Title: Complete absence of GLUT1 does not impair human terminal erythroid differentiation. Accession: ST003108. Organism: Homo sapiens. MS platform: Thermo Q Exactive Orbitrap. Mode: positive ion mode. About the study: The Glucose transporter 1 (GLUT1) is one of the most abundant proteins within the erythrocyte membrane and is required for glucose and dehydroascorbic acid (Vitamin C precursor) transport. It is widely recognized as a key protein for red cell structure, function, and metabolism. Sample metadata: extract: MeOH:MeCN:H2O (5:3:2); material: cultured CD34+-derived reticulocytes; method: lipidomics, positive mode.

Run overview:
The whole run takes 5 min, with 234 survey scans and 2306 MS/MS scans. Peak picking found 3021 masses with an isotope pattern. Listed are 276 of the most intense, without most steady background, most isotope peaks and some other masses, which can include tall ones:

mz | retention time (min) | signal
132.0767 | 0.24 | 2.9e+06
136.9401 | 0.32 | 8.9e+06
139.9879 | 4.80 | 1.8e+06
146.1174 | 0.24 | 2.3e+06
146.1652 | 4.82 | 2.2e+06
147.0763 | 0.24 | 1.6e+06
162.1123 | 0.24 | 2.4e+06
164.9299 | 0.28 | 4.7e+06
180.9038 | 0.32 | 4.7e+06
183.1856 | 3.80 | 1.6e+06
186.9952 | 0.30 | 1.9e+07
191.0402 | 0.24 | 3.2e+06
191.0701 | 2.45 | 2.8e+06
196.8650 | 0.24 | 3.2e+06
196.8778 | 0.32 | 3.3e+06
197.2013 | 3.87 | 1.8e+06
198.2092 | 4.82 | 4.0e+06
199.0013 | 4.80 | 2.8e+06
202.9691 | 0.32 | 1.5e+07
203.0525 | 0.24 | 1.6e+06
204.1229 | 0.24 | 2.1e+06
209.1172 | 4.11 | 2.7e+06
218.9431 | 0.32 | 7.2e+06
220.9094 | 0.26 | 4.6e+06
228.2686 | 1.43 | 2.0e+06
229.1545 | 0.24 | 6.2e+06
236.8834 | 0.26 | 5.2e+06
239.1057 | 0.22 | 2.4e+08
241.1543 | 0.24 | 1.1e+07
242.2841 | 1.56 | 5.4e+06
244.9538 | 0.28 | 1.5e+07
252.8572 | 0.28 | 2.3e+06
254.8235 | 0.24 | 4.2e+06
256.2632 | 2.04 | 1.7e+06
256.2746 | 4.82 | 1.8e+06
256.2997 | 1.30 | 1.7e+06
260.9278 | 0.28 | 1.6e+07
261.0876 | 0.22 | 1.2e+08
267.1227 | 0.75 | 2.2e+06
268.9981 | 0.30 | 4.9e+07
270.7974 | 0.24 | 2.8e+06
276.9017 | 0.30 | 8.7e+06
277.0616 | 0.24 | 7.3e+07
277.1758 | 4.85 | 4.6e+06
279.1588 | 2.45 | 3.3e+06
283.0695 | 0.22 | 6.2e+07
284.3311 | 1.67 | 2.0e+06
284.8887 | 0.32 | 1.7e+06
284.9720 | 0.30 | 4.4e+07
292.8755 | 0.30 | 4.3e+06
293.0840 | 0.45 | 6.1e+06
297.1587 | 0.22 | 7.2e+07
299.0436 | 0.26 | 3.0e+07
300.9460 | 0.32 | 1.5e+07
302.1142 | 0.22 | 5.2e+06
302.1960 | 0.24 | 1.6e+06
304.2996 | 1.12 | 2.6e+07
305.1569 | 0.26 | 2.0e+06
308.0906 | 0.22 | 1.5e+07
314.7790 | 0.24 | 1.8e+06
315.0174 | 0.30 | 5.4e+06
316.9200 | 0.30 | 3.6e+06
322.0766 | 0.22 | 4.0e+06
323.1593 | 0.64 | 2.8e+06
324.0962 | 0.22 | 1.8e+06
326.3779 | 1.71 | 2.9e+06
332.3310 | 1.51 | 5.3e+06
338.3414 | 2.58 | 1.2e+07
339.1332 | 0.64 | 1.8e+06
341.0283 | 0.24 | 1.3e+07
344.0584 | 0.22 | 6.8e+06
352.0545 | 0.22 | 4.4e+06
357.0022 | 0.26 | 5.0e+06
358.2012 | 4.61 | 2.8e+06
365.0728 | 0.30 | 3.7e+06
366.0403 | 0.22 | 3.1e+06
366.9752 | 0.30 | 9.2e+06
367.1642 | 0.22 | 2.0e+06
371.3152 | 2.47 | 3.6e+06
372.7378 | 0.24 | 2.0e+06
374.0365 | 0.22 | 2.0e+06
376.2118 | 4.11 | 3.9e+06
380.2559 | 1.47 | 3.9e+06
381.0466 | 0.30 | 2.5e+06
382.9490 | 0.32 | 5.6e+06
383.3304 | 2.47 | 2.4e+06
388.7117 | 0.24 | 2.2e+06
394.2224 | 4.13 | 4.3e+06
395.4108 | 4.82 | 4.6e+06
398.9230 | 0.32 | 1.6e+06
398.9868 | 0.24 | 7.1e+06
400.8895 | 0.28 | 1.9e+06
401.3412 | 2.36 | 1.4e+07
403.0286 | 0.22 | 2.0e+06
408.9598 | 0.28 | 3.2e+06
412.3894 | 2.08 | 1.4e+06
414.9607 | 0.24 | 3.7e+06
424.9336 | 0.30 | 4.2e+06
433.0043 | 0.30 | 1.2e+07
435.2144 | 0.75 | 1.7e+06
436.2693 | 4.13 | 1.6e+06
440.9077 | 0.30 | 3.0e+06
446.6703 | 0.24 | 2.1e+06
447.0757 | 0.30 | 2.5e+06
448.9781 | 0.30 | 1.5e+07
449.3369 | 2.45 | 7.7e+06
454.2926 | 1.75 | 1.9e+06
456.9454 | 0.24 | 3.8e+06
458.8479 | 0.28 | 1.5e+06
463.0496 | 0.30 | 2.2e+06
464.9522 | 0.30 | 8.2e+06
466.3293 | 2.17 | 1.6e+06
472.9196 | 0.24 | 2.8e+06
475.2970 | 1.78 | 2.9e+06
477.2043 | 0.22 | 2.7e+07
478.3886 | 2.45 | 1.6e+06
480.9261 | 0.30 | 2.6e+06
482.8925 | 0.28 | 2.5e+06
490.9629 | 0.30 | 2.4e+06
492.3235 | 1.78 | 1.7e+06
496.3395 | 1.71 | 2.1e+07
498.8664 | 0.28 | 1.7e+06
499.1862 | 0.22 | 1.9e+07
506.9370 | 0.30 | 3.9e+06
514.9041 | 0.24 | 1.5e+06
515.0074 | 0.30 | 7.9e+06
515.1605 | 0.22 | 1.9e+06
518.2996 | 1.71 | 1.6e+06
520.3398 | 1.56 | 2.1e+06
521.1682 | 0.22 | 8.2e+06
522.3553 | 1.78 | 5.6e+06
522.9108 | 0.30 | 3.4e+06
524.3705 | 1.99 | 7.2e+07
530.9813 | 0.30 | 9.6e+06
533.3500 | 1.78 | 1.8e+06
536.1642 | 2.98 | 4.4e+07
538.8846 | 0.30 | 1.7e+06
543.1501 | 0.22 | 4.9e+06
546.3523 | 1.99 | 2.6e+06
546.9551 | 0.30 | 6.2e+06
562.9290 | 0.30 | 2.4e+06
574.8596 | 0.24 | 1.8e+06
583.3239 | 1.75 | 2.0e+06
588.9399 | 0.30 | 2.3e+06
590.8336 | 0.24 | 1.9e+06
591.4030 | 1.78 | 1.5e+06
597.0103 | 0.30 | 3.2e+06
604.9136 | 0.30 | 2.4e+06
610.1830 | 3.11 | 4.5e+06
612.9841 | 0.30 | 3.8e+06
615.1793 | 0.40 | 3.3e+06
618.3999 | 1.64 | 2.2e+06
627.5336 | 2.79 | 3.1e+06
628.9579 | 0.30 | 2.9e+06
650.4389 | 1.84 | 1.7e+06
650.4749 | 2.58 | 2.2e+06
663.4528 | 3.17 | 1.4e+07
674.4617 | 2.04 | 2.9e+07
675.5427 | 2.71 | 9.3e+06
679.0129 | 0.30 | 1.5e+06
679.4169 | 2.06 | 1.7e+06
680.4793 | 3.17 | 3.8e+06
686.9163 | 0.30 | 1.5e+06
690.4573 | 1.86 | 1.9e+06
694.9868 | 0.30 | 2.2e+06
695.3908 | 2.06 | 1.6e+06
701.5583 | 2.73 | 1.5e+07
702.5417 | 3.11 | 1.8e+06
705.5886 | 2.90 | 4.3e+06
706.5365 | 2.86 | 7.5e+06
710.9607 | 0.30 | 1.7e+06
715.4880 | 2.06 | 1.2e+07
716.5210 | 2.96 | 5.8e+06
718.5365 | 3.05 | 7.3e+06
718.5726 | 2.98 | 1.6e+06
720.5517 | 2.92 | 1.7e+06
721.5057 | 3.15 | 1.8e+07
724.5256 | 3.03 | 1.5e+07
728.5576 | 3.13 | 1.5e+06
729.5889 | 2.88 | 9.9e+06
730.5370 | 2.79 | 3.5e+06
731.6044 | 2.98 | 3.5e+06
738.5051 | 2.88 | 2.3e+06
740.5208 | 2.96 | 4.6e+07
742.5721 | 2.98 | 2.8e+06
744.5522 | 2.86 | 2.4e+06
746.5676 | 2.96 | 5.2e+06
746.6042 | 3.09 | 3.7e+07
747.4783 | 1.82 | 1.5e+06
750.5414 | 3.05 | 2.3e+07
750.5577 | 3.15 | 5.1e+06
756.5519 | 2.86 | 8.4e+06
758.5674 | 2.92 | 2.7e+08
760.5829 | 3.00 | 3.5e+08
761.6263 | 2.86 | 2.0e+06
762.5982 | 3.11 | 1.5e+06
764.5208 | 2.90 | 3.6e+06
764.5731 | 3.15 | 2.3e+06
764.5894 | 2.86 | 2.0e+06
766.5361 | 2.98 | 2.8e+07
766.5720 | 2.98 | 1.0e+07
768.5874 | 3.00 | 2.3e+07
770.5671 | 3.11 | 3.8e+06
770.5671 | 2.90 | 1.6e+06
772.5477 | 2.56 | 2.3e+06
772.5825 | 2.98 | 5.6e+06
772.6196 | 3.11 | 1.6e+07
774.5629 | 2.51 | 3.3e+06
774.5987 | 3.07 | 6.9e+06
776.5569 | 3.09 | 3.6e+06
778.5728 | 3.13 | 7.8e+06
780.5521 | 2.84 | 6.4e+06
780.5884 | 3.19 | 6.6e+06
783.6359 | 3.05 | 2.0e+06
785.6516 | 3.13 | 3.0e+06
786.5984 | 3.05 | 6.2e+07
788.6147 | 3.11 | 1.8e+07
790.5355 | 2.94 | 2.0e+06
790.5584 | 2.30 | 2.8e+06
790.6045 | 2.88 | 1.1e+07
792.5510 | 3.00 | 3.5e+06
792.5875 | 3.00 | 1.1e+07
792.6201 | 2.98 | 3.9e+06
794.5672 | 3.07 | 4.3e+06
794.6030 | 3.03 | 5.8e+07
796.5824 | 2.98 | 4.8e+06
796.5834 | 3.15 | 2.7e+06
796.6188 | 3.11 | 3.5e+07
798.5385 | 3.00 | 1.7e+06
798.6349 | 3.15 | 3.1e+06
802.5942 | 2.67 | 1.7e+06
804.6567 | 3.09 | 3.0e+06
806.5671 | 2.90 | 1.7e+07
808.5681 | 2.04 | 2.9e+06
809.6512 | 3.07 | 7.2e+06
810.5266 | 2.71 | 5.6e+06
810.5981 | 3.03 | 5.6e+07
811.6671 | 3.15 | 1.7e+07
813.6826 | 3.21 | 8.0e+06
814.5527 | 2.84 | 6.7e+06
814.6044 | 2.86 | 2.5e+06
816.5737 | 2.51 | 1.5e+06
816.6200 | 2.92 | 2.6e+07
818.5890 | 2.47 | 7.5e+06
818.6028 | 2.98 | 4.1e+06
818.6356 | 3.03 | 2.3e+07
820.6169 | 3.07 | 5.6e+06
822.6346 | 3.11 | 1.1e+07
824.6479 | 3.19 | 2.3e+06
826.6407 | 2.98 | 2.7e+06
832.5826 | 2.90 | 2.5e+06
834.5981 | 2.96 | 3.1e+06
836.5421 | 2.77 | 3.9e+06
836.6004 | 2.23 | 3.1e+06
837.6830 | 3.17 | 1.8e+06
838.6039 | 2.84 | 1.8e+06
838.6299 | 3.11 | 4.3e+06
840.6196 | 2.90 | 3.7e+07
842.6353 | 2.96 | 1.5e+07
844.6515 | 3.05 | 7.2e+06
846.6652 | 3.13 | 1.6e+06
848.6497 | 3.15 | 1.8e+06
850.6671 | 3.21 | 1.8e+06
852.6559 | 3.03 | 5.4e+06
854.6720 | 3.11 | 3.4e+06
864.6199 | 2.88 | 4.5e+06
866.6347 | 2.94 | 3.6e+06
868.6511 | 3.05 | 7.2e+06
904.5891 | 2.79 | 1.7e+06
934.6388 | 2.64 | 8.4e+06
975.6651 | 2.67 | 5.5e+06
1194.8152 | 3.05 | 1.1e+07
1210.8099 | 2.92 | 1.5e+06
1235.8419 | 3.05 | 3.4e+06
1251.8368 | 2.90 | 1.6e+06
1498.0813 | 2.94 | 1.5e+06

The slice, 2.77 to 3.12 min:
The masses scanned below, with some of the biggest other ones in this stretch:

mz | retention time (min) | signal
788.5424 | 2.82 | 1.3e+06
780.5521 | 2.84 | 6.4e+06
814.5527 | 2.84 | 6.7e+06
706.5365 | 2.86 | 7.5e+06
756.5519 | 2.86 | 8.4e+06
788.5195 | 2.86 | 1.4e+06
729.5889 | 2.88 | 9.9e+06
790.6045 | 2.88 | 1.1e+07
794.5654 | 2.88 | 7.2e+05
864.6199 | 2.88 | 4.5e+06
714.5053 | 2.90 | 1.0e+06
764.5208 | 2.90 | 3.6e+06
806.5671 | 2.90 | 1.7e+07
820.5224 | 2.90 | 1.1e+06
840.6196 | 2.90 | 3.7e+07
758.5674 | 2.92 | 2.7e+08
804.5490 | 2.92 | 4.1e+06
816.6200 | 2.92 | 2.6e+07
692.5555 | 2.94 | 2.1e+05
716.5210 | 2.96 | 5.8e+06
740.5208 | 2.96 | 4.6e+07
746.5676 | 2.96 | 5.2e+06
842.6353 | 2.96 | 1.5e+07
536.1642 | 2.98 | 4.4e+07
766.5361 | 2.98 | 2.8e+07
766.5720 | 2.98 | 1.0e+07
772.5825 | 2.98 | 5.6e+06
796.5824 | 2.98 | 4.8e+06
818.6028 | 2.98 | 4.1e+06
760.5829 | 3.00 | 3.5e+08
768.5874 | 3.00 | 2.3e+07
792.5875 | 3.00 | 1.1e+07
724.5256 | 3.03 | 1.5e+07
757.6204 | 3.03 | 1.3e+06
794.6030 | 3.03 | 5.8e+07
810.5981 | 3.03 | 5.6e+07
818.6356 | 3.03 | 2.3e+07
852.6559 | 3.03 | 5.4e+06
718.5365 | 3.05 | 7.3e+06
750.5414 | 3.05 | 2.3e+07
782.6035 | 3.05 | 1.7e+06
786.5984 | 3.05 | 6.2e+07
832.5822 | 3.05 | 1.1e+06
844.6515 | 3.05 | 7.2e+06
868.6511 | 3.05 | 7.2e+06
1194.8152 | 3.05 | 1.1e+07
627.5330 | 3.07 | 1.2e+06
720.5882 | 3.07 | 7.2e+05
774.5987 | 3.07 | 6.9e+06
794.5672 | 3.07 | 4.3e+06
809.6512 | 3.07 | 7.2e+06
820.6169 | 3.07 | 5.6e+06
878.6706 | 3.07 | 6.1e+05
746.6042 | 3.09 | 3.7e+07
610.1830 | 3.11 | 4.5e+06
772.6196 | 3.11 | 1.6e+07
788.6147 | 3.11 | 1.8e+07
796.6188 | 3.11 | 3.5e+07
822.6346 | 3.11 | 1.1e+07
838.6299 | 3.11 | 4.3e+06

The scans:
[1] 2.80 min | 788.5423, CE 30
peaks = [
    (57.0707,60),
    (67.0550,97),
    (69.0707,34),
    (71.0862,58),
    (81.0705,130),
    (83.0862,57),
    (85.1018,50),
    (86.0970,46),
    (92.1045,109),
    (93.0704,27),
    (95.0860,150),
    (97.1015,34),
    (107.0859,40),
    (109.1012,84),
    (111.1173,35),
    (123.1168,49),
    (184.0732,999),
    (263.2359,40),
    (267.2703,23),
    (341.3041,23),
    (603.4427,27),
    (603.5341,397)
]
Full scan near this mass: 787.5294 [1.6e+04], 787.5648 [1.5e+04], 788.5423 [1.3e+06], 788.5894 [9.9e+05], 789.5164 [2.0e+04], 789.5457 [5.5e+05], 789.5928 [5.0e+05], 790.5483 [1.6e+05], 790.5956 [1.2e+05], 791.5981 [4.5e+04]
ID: Lipid: PS 36:2 (C42H78NO10P, [M+H]+). Sum composition; the individual chains are not resolved.
Peaks: 603.5341 = C39H71O4+ loss of C3H8NO6P | 123.1168 = C9H15+ | 109.1012 = C8H13+ | 95.0860 = C7H11+ | 85.1018 = C6H13+ | 83.0862 = C6H11+ | 81.0705 = C6H9+ | 71.0862 = C5H11+ | 67.0550 = C5H7+ | 57.0707 = C4H9+

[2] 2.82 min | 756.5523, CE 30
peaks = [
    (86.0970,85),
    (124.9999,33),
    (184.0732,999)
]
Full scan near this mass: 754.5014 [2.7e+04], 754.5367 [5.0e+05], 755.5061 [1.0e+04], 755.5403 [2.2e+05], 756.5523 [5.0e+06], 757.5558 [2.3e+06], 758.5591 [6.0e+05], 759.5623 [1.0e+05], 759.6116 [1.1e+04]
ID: Likely formula C42H78NO8P ([M+H]+, ion C42H79NO8P+).
Peaks: 184.0732 = C5H15NO4P+ | 86.0970 = C5H12N+

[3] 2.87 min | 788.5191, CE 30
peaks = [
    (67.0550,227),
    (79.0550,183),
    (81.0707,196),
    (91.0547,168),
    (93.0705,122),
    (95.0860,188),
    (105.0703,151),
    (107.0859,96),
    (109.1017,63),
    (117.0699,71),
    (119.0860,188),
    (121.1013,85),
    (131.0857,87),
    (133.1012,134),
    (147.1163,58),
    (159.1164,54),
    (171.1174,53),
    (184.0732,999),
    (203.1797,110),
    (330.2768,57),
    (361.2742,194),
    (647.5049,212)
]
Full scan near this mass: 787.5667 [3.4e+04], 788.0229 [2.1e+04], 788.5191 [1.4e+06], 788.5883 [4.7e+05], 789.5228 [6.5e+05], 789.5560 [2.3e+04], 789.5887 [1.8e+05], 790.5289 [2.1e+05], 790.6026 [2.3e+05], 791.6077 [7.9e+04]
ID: Composition C45H75NO8P+; not identified further.
Peaks: 647.5049 = C43H67O4+ loss of C2H8NO4P | 361.2742 = C23H37O3+ | 203.1797 = C15H23+ | 184.0732 = C5H15NO4P+ | 171.1174 = C13H15+ | 159.1164 = C12H15+ | 147.1163 = C11H15+ | 133.1012 = C10H13+ | 131.0857 = C10H11+ | 121.1013 = C9H13+ | 119.0860 = C9H11+ | 117.0699 = C9H9+ | 109.1017 = C8H13+ | 107.0859 = C8H11+ | 105.0703 = C8H9+ | 95.0860 = C7H11+ | 93.0705 = C7H9+ | 91.0547 = C7H7+ | 81.0707 = C6H9+ | 79.0550 = C6H7+ | 67.0550 = C5H7+

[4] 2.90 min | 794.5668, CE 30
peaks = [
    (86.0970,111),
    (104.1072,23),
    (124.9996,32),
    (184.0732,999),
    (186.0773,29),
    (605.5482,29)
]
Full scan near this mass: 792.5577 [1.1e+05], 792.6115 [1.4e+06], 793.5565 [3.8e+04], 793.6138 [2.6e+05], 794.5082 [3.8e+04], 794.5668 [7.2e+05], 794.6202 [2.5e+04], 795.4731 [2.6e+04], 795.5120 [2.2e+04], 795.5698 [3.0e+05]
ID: Composition C45H81NO8P+; not identified further. Likely class: Glycerophospholipids.
Peaks: 184.0732 = C5H15NO4P+ | 86.0970 = C5H12N+

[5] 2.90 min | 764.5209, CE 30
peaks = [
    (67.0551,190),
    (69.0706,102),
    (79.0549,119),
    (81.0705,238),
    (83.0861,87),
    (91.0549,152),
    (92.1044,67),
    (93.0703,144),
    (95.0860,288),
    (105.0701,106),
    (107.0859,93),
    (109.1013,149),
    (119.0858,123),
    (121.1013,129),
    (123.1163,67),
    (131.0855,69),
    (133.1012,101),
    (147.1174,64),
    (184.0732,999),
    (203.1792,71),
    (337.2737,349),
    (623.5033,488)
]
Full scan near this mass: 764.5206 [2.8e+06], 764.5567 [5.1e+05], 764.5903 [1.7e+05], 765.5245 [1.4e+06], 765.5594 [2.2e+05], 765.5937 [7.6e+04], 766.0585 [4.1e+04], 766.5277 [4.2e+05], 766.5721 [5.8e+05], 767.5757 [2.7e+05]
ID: Composition C43H75NO8P+; not identified further. Likely class: Glycerophospholipids.
Peaks: 337.2737 = C21H37O3+ | 203.1792 = C15H23+ | 184.0732 = C5H15NO4P+ | 147.1174 = C11H15+ | 133.1012 = C10H13+ | 131.0855 = C10H11+ | 123.1163 = C9H15+ | 121.1013 = C9H13+ | 119.0858 = C9H11+ | 109.1013 = C8H13+ | 107.0859 = C8H11+ | 105.0701 = C8H9+ | 95.0860 = C7H11+ | 93.0703 = C7H9+ | 91.0549 = C7H7+ | 83.0861 = C6H11+ | 81.0705 = C6H9+ | 79.0549 = C6H7+ | 69.0706 = C5H9+ | 67.0551 = C5H7+

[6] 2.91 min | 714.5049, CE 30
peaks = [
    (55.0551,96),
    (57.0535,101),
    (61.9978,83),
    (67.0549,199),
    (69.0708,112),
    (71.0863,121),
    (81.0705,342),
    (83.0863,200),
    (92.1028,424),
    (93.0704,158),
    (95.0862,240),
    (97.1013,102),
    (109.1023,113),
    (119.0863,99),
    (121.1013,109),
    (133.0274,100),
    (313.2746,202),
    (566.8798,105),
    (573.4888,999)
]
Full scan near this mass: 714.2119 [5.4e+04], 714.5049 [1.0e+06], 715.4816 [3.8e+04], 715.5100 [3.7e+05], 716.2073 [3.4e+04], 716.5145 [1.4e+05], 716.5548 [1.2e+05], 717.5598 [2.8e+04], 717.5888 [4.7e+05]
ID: Fragments are those of a phosphatidylethanolamine. Mass fits PE 34:3, C39H72NO8P, as [M+H]+.
Peaks: 573.4888 = C37H65O4+ loss of C2H8NO4P | 313.2746 = C19H37O3+ | 121.1013 = C9H13+ | 119.0863 = C9H11+ | 109.1023 = C8H13+ | 97.1013 = C7H13+ | 95.0862 = C7H11+ | 93.0704 = C7H9+ | 83.0863 = C6H11+ | 81.0705 = C6H9+ | 71.0863 = C5H11+ | 69.0708 = C5H9+ | 67.0549 = C5H7+ | 55.0551 = C4H7+

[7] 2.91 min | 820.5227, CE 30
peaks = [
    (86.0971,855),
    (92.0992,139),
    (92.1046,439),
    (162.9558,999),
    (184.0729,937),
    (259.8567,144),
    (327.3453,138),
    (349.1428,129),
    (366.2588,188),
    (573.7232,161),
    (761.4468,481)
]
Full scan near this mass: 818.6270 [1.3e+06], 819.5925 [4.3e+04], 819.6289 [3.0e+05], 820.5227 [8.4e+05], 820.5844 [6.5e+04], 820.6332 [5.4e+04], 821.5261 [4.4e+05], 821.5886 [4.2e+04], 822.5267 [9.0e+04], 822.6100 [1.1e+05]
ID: Composition C42H81KNNaO8P+; not identified further. Another ion of the same compound would help confirm this.
Peaks: 86.0971 = C5H12N+

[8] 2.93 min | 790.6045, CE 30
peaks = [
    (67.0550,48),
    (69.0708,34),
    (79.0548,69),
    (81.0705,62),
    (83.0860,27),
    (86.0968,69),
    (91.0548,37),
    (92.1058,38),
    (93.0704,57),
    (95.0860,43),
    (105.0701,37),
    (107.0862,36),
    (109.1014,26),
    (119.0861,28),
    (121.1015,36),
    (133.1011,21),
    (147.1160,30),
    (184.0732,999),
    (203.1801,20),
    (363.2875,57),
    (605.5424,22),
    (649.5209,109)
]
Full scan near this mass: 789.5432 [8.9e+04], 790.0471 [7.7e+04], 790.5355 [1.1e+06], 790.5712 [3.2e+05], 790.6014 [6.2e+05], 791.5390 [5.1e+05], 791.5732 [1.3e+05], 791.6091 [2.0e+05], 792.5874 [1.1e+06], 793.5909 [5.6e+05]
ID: Low-mass fragments fit 93.0704 C7H9+, 86.0968 C5H12N+, 81.0705 C6H9+, 79.0548 C6H7+. The spectrum may be mixed.

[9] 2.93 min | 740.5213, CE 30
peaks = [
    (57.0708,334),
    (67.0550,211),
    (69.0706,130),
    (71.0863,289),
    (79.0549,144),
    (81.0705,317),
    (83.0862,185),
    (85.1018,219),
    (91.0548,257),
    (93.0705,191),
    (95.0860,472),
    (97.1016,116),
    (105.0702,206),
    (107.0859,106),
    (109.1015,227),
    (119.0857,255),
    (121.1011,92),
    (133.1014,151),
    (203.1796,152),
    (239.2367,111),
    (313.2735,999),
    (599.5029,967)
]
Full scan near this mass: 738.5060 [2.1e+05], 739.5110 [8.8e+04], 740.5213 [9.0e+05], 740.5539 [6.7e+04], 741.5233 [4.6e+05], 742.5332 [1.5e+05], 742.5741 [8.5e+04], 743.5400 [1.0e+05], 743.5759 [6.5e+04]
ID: Composition C41H75NO8P+; not identified further. Likely class: Glycerophospholipids.
Peaks: 599.5029 = C39H67O4+ loss of C2H8NO4P | 313.2735 = C19H37O3+ | 239.2367 = C16H31O+ | 203.1796 = C15H23+ | 133.1014 = C10H13+ | 121.1011 = C9H13+ | 119.0857 = C9H11+ | 109.1015 = C8H13+ | 107.0859 = C8H11+ | 105.0702 = C8H9+ | 97.1016 = C7H13+ | 95.0860 = C7H11+ | 93.0705 = C7H9+ | 91.0548 = C7H7+ | 85.1018 = C6H13+ | 83.0862 = C6H11+ | 81.0705 = C6H9+ | 79.0549 = C6H7+ | 71.0863 = C5H11+ | 69.0706 = C5H9+ | 67.0550 = C5H7+ | 57.0708 = C4H9+

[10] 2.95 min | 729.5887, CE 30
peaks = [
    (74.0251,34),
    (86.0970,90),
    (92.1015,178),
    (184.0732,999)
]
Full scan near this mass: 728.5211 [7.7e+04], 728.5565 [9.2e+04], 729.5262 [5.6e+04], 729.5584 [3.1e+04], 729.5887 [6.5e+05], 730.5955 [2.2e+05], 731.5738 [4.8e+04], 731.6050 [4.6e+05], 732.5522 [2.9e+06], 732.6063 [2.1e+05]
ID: Likely the lipid SM 36:2;O2 (C41H81N2O6P, [M+H]+).
Peaks: 184.0732 = C5H15NO4P+ | 86.0970 = C5H12N+

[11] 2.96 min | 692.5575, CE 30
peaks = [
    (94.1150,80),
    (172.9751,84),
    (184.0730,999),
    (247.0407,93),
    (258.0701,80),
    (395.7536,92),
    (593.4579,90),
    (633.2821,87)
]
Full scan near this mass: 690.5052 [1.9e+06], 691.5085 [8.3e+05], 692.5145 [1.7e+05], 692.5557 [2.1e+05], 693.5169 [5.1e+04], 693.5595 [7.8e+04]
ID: Level 3: PC O-30:0 | C38H78NO7P | [M+H]+.
Peaks: 184.0730 = C5H15NO4P+

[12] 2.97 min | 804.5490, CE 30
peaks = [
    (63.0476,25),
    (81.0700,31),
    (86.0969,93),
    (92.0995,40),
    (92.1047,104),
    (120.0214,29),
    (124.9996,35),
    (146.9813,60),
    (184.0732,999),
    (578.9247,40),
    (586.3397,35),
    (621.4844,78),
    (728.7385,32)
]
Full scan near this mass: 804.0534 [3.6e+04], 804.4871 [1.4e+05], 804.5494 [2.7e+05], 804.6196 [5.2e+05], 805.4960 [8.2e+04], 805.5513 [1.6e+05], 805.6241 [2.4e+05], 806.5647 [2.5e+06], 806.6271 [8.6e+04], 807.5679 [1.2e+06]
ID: [M+H]+ of PC 38:7, C46H78NO8P.
Peaks: 621.4844 = C34H70O7P+ loss of C12H9NO | 184.0732 = C5H15NO4P+ | 86.0969 = C5H12N+

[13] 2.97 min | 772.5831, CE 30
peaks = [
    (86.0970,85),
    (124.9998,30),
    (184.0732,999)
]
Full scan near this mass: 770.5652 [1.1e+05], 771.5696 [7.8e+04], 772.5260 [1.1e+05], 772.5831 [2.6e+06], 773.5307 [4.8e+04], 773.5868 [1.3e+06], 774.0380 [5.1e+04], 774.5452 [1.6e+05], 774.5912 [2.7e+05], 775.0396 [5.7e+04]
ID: Composition C43H83NO8P+; not identified further. Likely class: Glycerophospholipids.
Peaks: 184.0732 = C5H15NO4P+ | 86.0970 = C5H12N+

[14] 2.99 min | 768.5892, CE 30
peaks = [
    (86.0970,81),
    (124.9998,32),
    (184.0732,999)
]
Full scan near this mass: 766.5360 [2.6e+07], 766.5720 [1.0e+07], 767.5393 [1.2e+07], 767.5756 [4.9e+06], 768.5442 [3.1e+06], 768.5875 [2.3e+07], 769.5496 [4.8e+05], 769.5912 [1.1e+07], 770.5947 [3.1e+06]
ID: Lipid: PC O-36:4 (C44H82NO7P, [M+H]+). Sum composition; the individual chains are not resolved.
Peaks: 184.0732 = C5H15NO4P+ | 86.0970 = C5H12N+

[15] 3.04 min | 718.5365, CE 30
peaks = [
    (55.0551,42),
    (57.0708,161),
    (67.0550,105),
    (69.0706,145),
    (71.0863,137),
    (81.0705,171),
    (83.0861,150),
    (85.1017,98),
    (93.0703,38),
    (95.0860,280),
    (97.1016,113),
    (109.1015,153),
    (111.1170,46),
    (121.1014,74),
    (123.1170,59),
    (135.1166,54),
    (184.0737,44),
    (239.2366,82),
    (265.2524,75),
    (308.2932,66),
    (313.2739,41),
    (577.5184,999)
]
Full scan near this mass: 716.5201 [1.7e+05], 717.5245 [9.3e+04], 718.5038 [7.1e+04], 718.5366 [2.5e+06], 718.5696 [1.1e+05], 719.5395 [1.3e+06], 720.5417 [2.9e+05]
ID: [M+H]+ of PE 34:1, C39H76NO8P (rule-based lipid annotation).
Peaks: 577.5184 = C37H69O4+ loss of C2H8NO4P | 313.2739 = C19H37O3+ | 265.2524 = C18H33O+ | 239.2366 = C16H31O+ | 135.1166 = C10H15+ | 123.1170 = C9H15+ | 121.1014 = C9H13+ | 111.1170 = C8H15+ | 109.1015 = C8H13+ | 97.1016 = C7H13+ | 95.0860 = C7H11+ | 85.1017 = C6H13+ | 83.0861 = C6H11+ | 81.0705 = C6H9+ | 71.0863 = C5H11+ | 69.0706 = C5H9+ | 67.0550 = C5H7+ | 57.0708 = C4H9+ | 55.0551 = C4H7+

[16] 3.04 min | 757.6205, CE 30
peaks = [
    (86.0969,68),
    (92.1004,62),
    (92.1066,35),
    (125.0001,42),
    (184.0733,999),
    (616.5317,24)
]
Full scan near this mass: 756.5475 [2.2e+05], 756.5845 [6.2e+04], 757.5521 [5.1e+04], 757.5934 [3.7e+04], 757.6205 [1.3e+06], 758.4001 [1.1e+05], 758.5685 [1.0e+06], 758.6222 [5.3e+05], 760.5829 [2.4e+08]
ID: sphingomyelin; SM 38:2;O2; C43H85N2O6P; [M+H]+.
Peaks: 184.0733 = C5H15NO4P+ | 125.0001 = C2H6O4P+ | 86.0969 = C5H12N+

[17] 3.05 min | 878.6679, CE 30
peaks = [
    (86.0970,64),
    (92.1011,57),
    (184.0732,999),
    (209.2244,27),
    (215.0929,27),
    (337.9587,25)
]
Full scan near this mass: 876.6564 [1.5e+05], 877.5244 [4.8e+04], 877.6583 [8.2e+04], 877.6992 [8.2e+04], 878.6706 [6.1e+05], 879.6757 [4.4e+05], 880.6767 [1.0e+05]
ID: Formula only (level 4): ion C51H93NO8P+; adduct uncertain.
Peaks: 184.0732 = C5H15NO4P+ | 86.0970 = C5H12N+

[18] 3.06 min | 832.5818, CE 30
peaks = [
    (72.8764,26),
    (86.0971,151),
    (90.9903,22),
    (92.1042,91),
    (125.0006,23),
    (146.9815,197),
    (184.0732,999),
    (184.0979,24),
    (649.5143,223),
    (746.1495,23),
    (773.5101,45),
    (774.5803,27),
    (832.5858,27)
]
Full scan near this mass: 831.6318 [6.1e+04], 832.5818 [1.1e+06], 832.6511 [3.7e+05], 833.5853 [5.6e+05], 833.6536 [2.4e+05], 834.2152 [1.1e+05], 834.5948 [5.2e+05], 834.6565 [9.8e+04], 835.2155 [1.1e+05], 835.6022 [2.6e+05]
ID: Composition C46H84NNaO8P+; not identified further. Another ion of the same compound would help confirm this.
Peaks: 832.5858 = C46H84NNaO8P+ precursor | 773.5101 = C43H75NaO8P+ loss of C3H9N | 146.9815 = C2H5NaO4P+ | 86.0971 = C5H12N+

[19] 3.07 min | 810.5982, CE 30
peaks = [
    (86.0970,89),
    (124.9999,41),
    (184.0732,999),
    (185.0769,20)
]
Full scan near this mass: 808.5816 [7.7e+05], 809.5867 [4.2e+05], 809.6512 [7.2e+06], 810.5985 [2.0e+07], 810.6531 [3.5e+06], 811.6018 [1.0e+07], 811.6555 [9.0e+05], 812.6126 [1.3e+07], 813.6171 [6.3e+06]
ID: phosphatidylcholine; PC 38:4; C46H84NO8P; [M+H]+. Sum composition; the individual chains are not resolved.
Peaks: 184.0732 = C5H15NO4P+ | 124.9999 = C2H6O4P+ | 86.0970 = C5H12N+

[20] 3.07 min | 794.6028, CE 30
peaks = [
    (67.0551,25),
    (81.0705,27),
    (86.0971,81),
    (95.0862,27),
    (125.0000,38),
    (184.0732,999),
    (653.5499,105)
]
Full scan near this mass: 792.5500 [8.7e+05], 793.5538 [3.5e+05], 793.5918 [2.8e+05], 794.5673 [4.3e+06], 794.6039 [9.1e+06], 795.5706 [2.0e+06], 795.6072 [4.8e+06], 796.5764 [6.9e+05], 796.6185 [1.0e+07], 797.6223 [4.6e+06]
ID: Composition C44H86NNaO7P+; not identified further. Likely class: Glycerophospholipids. Another ion of the same compound would help confirm this.
Peaks: 86.0971 = C5H12N+

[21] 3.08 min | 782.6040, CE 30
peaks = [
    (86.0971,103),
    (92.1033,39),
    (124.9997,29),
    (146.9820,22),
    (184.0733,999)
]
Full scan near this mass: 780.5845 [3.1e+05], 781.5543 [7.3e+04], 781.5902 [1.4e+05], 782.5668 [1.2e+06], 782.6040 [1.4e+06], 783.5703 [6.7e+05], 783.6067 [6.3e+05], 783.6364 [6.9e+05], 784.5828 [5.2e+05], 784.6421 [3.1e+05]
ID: Ion formula probably C45H85NO7P+.
Peaks: 184.0733 = C5H15NO4P+ | 86.0971 = C5H12N+

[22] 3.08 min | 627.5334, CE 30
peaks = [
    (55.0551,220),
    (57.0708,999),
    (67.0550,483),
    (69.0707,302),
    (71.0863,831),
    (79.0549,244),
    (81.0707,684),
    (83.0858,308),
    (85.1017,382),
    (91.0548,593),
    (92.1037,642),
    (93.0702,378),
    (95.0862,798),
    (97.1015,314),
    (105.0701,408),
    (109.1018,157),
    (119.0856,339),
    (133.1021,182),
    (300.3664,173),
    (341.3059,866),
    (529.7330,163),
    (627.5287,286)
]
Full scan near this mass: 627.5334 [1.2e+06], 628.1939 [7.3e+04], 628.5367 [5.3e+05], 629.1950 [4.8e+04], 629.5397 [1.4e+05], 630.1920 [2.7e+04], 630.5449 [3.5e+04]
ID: Ion formula probably C41H71O4+.
Peaks: 341.3059 = C21H41O3+ | 133.1021 = C10H13+ | 119.0856 = C9H11+ | 109.1018 = C8H13+ | 105.0701 = C8H9+ | 97.1015 = C7H13+ | 95.0862 = C7H11+ | 93.0702 = C7H9+ | 91.0548 = C7H7+ | 85.1017 = C6H13+ | 83.0858 = C6H11+ | 81.0707 = C6H9+ | 79.0549 = C6H7+ | 71.0863 = C5H11+ | 69.0707 = C5H9+ | 67.0550 = C5H7+ | 57.0708 = C4H9+ | 55.0551 = C4H7+

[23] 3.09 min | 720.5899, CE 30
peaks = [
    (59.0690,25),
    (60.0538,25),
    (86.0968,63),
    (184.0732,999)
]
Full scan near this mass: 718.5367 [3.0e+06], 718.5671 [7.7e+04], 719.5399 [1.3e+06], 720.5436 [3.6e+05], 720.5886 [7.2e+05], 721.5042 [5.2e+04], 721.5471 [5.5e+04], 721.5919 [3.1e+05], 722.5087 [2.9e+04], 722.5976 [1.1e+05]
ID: Composition C40H83NO7P+; not identified further. Likely class: Glycerophospholipids.
Peaks: 184.0732 = C5H15NO4P+ | 86.0968 = C5H12N+

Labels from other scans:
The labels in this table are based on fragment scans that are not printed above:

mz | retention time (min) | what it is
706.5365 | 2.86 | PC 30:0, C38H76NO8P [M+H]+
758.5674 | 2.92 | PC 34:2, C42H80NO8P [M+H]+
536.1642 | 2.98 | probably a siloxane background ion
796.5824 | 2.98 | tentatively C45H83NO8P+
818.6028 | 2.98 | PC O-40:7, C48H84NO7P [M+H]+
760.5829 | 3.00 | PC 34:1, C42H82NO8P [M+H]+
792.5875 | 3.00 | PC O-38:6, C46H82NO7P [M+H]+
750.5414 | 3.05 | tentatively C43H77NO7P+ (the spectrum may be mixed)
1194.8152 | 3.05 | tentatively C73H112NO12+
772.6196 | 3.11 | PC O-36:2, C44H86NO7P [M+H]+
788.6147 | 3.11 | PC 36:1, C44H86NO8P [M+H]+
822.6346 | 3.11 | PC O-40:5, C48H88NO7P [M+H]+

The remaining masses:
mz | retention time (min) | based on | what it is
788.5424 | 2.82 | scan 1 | PS 36:2, C42H78NO10P [M+H]+
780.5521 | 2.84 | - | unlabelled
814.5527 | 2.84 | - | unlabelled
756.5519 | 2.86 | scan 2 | probably C42H78NO8P [M+H]+
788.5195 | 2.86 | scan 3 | C45H75NO8P+
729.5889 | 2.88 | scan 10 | likely SM 36:2;O2, C41H81N2O6P [M+H]+
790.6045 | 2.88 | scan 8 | unlabelled
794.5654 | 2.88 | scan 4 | C45H81NO8P+
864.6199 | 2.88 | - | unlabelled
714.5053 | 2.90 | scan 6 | PE 34:3, C39H72NO8P [M+H]+
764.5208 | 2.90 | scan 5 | C43H75NO8P+
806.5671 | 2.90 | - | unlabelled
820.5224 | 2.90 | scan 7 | probably C42H81KNNaO8P+
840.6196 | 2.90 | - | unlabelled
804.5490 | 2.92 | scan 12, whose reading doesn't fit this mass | unlabelled
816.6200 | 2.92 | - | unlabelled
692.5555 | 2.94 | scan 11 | PC O-30:0, C38H78NO7P [M+H]+
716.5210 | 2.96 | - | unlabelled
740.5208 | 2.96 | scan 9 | C41H75NO8P+
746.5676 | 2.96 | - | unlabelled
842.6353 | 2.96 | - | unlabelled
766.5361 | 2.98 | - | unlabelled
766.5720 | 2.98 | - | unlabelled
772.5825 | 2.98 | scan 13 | C43H83NO8P+
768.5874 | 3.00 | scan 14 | PC O-36:4, C44H82NO7P [M+H]+
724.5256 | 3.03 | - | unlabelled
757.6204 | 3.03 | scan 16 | SM 38:2;O2, C43H85N2O6P [M+H]+
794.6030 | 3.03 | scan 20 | probably C44H86NNaO7P+
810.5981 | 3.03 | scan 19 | PC 38:4, C46H84NO8P [M+H]+
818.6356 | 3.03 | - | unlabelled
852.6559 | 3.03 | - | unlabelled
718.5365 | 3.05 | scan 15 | PE 34:1, C39H76NO8P [M+H]+
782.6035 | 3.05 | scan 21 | tentatively C45H85NO7P+
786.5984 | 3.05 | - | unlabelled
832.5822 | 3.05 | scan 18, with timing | probably [M+Na]+ of the molecule that gives 810.5981 (PC 38:4)
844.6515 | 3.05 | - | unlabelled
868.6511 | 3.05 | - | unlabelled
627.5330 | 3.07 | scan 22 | tentatively C41H71O4+
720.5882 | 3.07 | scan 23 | C40H83NO7P+
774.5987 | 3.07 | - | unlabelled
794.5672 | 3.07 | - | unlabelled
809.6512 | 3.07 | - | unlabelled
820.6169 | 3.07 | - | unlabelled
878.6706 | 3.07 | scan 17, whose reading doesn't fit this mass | unlabelled
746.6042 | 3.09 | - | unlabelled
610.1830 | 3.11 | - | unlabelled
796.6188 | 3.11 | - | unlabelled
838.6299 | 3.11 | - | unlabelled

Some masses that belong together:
- At 3.03 min, 2 masses probably come from one molecule, PC 38:4 (C46H84NO8P): 810.5981 [M+H]+ and 832.5822 [M+Na]+.